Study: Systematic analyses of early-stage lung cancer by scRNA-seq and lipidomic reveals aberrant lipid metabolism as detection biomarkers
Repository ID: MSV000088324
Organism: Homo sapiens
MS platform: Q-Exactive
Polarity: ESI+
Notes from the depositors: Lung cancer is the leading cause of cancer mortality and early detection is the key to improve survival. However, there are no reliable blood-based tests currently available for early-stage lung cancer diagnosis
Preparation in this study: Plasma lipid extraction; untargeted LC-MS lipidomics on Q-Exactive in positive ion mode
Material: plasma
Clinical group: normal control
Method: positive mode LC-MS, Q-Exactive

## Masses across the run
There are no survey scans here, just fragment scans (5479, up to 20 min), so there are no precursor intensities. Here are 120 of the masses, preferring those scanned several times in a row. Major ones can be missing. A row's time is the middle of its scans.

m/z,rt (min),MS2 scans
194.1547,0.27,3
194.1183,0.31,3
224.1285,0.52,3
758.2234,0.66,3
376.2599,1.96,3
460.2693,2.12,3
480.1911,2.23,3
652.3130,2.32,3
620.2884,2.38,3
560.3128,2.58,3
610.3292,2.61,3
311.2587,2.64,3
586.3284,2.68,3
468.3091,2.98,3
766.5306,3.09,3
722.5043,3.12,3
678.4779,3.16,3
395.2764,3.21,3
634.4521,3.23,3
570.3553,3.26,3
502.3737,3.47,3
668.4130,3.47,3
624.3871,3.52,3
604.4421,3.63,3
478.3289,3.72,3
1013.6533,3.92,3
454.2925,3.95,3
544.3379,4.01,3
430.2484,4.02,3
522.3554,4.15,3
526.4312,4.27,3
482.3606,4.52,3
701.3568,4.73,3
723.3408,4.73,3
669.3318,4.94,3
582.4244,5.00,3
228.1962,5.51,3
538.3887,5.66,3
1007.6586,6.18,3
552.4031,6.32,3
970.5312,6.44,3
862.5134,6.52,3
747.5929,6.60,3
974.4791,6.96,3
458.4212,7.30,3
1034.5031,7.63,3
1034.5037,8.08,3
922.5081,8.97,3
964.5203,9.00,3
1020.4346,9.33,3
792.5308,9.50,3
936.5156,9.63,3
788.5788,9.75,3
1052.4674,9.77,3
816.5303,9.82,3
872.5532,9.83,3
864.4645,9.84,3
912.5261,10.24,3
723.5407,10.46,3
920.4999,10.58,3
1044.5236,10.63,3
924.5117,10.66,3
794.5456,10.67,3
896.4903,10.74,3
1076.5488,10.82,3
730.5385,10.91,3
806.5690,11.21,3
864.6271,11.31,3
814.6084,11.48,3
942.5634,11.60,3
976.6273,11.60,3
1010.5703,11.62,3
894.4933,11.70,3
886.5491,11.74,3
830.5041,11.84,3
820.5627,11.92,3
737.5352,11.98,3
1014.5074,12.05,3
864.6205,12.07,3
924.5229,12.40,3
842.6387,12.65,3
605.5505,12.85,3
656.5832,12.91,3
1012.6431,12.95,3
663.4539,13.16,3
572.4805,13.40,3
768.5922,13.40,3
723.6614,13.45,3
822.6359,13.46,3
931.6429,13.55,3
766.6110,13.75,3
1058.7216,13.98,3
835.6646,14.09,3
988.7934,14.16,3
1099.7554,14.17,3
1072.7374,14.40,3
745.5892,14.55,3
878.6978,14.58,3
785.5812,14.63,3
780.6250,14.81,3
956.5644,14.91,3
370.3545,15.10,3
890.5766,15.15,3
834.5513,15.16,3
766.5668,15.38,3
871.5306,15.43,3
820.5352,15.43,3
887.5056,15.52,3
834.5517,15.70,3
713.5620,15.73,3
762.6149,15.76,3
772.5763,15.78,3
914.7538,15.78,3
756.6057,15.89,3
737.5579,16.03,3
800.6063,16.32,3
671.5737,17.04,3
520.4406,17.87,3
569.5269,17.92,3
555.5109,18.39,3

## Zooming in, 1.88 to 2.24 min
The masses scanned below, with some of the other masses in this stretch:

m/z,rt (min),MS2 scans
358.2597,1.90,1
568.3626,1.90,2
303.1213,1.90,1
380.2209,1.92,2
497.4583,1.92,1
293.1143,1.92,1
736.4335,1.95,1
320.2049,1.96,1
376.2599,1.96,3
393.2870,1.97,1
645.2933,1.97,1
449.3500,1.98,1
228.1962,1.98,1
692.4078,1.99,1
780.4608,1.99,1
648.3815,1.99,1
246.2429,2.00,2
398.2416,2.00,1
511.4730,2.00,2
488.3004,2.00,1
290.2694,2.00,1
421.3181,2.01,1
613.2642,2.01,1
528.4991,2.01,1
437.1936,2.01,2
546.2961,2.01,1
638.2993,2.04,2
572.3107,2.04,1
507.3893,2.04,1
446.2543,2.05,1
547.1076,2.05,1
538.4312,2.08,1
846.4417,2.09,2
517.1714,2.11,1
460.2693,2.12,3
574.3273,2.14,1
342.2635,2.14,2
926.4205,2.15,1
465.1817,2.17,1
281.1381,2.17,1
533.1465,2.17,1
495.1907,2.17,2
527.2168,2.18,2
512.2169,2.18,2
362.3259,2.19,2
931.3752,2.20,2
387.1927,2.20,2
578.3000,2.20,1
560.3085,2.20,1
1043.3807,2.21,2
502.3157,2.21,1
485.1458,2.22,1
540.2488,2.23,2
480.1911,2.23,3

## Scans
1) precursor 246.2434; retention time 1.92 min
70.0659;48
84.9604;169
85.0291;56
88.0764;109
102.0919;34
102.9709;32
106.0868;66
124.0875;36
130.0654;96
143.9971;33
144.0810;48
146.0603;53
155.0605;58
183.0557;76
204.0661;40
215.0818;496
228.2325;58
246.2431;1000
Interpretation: Composition C14H32NO2+; not identified further. A better scan would help confirm this.

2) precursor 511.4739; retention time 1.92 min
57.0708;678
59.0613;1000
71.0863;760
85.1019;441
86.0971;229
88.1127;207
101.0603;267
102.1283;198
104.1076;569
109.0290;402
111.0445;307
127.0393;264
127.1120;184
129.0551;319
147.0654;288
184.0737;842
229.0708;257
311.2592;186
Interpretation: By mass alone: 104.1076 C5H14NO+, 102.1283 C6H16N+, 88.1127 C5H14N+, 86.0971 C5H12N+, 85.1019 C6H13+, 71.0863 C5H11+, 59.0613 C2H7N2+, 57.0708 C4H9+. No confident formula. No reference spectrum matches.

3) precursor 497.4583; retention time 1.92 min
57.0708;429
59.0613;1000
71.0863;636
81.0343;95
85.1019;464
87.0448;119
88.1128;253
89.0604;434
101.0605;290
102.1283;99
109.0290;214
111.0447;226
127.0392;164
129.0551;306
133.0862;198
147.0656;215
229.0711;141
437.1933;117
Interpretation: Composition C31H61O4+; not identified further. Class: Fatty Acyls. A better scan would help confirm this.
Annotated peaks:
  147.0656 = C6H11O4+
  129.0551 = C6H9O3+
  127.0392 = C6H7O3+
  111.0447 = C6H7O2+
  109.0290 = C6H5O2+
  101.0605 = C5H9O2+
  87.0448 = C4H7O2+
  85.1019 = C6H13+
  81.0343 = C5H5O+
  71.0863 = C5H11+
  57.0708 = C4H9+

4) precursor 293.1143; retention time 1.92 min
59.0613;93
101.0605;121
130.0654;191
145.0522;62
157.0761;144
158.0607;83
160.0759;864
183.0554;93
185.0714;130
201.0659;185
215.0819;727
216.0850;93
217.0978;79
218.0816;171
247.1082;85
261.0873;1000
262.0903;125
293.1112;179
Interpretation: Probably not a sample metabolite as such: calcium adduct ion, CaC11H22N2O3Na+.

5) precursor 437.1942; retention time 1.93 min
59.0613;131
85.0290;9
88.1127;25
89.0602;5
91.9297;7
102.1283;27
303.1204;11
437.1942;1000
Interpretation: By mass alone: 102.1283 C6H16N+, 88.1127 C5H14N+, 85.0290 C4H5O2+, 59.0613 C2H7N2+. No confident formula. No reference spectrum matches.

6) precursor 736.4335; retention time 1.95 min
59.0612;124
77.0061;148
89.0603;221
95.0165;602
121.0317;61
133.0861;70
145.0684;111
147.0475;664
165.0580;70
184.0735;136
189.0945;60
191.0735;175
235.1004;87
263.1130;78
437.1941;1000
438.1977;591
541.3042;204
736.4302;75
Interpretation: Ion formula probably C32H66NO17+. A better scan would help confirm this.

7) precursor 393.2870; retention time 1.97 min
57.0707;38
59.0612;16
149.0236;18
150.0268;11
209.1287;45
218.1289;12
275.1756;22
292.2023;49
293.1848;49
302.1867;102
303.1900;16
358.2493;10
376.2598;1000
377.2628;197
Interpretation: Tentatively CC(C)(C)C(=O)Nc1cc(NC(=O)C(C)(C)C)cc(NC(=O)C(C)(C)C)c1 (C21H33N3O3, [M+NH4]+). Class: Benzene and substituted derivatives.
Annotated peaks:
  376.2598 = C21H34N3O3+ loss of NH3
  292.2023 = C16H26N3O2+
  209.1287 = C11H17N2O2+
Chance of each structure for C21H33N3O3 [M+NH4]+:
  CC(C)(C)C(=O)Nc1cc(NC(=O)C(C)(C)C)cc(NC(=O)C(C)(C)C)c1 0.67
  N-[3,5-bis(2-methylbutanoylamino)phenyl]-2-methylbutanamide, CCC(C)C(=O)Nc1cc(NC(=O)C(C)CC)cc(NC(=O)C(C)CC)c1 0.05
  something else 0.28

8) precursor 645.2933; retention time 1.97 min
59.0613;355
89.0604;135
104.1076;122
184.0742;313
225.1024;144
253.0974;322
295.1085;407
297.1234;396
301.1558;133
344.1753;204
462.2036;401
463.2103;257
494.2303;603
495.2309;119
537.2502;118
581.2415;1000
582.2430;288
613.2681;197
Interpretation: Neutral losses: CH4O to 613.2681. By mass alone: 104.1076 C5H14NO+, 89.0604 C4H9O2+, 59.0613 C2H7N2+. No confident formula. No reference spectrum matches.

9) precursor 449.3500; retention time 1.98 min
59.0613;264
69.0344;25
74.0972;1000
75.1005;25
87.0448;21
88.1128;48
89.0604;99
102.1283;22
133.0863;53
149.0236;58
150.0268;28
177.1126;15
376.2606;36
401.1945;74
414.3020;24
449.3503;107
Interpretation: By mass alone: 89.0604 C4H9O2+, 74.0972 C4H12N+, 59.0613 C2H7N2+. Candidate ion formulas, none certain: C25H45N4O3+, score 0.20. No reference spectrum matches.

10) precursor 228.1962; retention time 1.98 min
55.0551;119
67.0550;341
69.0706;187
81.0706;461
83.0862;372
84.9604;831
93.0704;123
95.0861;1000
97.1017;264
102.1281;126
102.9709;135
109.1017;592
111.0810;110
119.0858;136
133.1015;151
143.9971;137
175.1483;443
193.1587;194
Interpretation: Ion C13H26NO2+, likely [M+H]+ of C13H25NO2; structure open.
Annotated peaks:
  193.1587 = C13H21O+ loss of H2O + NH3
  175.1483 = C13H19+ loss of 2 H2O + NH3
  133.1015 = C10H13+
  119.0858 = C9H11+
  111.0810 = C7H11O+
  109.1017 = C8H13+
  102.1281 = C6H16N+
  97.1017 = C7H13+
  95.0861 = C7H11+
  93.0704 = C7H9+
  83.0862 = C6H11+
  81.0706 = C6H9+
  69.0706 = C5H9+
  67.0550 = C5H7+
  55.0551 = C4H7+

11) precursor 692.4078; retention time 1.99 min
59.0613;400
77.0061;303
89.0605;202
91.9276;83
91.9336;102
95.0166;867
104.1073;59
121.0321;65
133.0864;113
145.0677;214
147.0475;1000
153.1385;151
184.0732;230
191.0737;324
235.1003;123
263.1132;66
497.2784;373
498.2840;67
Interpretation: Ion formula probably C30H62NO16+. A better scan would help confirm this. Some main peaks are unassigned, so the spectrum may be mixed.

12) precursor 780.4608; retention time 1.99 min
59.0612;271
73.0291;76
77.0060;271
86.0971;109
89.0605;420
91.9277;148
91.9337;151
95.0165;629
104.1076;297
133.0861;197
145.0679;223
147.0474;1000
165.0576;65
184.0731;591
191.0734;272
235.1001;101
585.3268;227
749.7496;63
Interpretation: By mass alone: 104.1076 C5H14NO+, 89.0605 C4H9O2+, 86.0971 C5H12N+, 73.0291 C3H5O2+, 59.0612 C2H7N2+. No confident formula. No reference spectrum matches.

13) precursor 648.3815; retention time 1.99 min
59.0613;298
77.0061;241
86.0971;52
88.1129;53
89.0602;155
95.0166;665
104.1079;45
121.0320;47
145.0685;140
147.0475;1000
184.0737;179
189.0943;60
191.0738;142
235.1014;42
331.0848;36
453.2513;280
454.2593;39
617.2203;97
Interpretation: By mass alone: 89.0602 C4H9O2+, 88.1129 C5H14N+, 86.0971 C5H12N+, 59.0613 C2H7N2+. No confident formula. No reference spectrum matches.

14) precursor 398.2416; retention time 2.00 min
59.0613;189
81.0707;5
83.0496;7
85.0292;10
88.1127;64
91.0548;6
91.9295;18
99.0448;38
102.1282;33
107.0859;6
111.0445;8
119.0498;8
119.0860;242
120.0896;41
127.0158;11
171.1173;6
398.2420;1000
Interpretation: Appears at about the same time as scan 7, and the two masses fit one molecule, C21H33N3O3, as [M+NH4]+ there and [M+Na]+ here. The ion is then C21H33N3NaO3+.
Annotated peaks:
  398.2420 = precursor
  127.0158 = C7H4NaO+
  119.0860 = C9H11+
  102.1282 = C6H16N+
  99.0448 = C5H7O2+
  88.1127 = C5H14N+
  85.0292 = C4H5O2+
  59.0613 = C2H7N2+

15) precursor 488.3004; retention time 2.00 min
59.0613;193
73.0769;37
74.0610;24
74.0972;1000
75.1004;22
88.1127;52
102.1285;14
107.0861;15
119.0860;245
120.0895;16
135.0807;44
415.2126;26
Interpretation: By mass alone: 119.0860 C9H11+, 88.1127 C5H14N+, 74.0972 C4H12N+, 59.0613 C2H7N2+. No confident formula. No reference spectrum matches.

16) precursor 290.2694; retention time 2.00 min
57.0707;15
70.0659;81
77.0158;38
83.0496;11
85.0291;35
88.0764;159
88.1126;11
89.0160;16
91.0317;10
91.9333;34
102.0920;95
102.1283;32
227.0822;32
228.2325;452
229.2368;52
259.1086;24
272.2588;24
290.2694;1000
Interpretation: Tentatively 2-[decyl-[2-(2-hydroxyethoxy)ethyl]amino]ethanol, CCCCCCCCCCN(CCO)CCOCCO or a related isomer (C16H35NO3, [M+H]+). Class: Organonitrogen compounds.
Annotated peaks:
  290.2694 = precursor
  272.2588 = C16H34NO2+ loss of H2O
  228.2325 = C14H30NO+ loss of C2H6O2
  102.1283 = C6H16N+
  102.0920 = C5H12NO+
  88.0764 = C4H10NO+
  85.0291 = C4H5O2+
  70.0659 = C4H8N+

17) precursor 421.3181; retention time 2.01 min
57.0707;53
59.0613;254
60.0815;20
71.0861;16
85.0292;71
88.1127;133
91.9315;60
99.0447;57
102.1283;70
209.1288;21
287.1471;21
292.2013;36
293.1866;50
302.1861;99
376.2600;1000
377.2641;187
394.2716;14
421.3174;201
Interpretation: By mass alone: 102.1283 C6H16N+, 88.1127 C5H14N+, 85.0292 C4H5O2+, 59.0613 C2H7N2+, 57.0707 C4H9+. Candidate ion formulas, none certain: C23H41N4O3+, score 0.15. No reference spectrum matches.

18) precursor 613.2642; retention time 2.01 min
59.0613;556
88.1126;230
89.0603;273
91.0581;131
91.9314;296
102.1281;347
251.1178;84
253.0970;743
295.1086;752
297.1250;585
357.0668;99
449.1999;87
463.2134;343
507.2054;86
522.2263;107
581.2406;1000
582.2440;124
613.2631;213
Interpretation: Ion C34H37N4O7+, likely [M+H]+ of C34H36N4O7; structure open. Class: Tetrapyrroles and derivatives.
Annotated peaks:
  613.2631 = precursor
  581.2406 = C33H33N4O6+ loss of CH4O
  522.2263 = C28H32N3O7+ loss of C6H5N
  507.2054 = C30H27N4O4+
  297.1250 = C17H17N2O3+
  295.1086 = C17H15N2O3+
  253.0970 = C15H13N2O2+
  251.1178 = C16H15N2O+
  102.1281 = C6H16N+
  88.1126 = C5H14N+
  59.0613 = C2H7N2+

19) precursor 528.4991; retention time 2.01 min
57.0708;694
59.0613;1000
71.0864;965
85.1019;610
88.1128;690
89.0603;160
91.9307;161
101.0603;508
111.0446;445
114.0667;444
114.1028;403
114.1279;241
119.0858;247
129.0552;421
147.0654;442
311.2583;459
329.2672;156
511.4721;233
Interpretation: Composition C32H66NO4+; not identified further. Class: Fatty Acyls.
Annotated peaks:
  511.4721 = C32H63O4+ loss of NH3
  147.0654 = C6H11O4+
  129.0552 = C6H9O3+
  119.0858 = C9H11+
  111.0446 = C6H7O2+
  101.0603 = C5H9O2+
  85.1019 = C6H13+
  71.0864 = C5H11+
  57.0708 = C4H9+

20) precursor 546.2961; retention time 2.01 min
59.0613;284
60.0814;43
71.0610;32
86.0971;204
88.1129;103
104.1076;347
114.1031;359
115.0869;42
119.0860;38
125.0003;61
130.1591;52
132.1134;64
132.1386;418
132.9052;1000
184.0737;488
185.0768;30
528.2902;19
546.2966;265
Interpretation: By mass alone: 132.1386 C7H18NO+, 132.1134 C5H14N3O+, 130.1591 C8H20N+, 104.1076 C5H14NO+, 88.1129 C5H14N+, 86.0971 C5H12N+, 59.0613 C2H7N2+. No confident formula. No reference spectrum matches.

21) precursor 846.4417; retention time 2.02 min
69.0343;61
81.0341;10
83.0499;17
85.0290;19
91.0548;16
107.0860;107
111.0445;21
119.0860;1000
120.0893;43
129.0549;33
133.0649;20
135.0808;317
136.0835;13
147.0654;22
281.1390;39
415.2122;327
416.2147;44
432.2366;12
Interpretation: By mass alone: 119.0860 C9H11+, 107.0860 C8H11+, 69.0343 C4H5O+. No confident formula. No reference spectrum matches.

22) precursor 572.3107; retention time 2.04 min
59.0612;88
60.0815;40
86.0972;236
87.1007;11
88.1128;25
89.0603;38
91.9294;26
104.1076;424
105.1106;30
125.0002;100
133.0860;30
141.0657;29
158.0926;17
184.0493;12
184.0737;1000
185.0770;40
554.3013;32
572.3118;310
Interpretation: By mass alone: 104.1076 C5H14NO+, 86.0972 C5H12N+, 59.0612 C2H7N2+. No confident formula. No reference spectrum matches.

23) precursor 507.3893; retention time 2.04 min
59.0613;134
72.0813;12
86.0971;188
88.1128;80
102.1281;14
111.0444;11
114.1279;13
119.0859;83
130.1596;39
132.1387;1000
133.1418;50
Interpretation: By mass alone: 132.1387 C7H18NO+, 119.0859 C9H11+, 88.1128 C5H14N+, 86.0971 C5H12N+, 59.0613 C2H7N2+. No confident formula. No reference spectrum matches.

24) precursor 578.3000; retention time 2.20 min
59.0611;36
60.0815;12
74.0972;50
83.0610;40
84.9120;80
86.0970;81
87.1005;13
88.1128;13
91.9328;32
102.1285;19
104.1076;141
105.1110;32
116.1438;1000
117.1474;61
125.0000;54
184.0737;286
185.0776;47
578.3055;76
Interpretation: By mass alone: 116.1438 C7H18N+, 104.1076 C5H14NO+, 86.0970 C5H12N+, 74.0972 C4H12N+. No confident formula. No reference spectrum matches.

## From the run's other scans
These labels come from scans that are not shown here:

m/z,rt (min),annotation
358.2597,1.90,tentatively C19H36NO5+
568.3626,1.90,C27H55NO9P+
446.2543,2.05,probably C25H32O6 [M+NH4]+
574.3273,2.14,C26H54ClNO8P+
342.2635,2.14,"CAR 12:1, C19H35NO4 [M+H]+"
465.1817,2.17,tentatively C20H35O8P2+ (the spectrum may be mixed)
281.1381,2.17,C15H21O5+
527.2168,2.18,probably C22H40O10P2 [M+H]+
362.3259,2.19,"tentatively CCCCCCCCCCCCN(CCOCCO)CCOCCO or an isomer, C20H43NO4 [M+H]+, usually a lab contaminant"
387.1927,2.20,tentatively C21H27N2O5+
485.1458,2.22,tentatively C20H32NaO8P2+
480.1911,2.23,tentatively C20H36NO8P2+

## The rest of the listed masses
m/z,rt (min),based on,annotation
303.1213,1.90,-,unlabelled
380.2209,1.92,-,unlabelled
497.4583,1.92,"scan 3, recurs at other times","probably C31H61O4+ (perhaps background, or a peak's tail)"
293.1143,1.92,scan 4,probably a calcium adduct ion
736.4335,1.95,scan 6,tentatively C32H66NO17+
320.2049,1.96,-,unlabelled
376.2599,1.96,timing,"probably [M+H]+ of the molecule that gives 393.2870 (C21H33N3O3), usually a lab contaminant"
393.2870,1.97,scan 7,"tentatively CC(C)(C)C(=O)Nc1cc(NC(=O)C(C)(C)C)cc(NC(=O)C(C)(C)C)c1, C21H33N3O3 [M+NH4]+, usually a lab contaminant"
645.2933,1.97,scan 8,unlabelled
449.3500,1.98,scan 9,unlabelled
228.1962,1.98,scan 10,probably C13H25NO2 [M+H]+
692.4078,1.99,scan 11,tentatively C30H62NO16+ (the spectrum may be mixed)
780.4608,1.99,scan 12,unlabelled
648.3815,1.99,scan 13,unlabelled
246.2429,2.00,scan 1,probably C14H32NO2+
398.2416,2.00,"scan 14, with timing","probably [M+Na]+ of the molecule that gives 393.2870 (C21H33N3O3), usually a lab contaminant"
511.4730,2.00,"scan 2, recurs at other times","unlabelled (perhaps background, or a peak's tail)"
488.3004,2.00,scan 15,unlabelled
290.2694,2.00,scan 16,"tentatively 2-[decyl-[2-(2-hydroxyethoxy)ethyl]amino]ethanol or an isomer, C16H35NO3 [M+H]+, usually a lab contaminant"
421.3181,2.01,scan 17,unlabelled
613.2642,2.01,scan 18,probably C34H36N4O7 [M+H]+
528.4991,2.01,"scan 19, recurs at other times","C32H66NO4+ (perhaps background, or a peak's tail)"
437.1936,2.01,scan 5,unlabelled
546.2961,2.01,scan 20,unlabelled
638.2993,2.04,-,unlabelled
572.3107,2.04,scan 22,unlabelled
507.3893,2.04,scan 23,unlabelled
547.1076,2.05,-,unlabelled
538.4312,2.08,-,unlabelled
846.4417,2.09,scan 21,unlabelled
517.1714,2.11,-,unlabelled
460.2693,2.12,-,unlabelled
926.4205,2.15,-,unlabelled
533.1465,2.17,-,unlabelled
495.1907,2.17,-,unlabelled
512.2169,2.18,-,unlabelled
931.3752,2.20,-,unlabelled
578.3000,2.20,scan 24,unlabelled
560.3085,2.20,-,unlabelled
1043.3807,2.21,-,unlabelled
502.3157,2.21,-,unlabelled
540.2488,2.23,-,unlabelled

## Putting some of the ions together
- At 1.97 min, 3 masses probably come from one molecule, tentatively CC(C)(C)C(=O)Nc1cc(NC(=O)C(C)(C)C)cc(NC(=O)C(C)(C)C)c1 (C21H33N3O3), usually a lab contaminant: 393.2870 [M+NH4]+, 376.2599 [M+H]+ and 398.2416 [M+Na]+.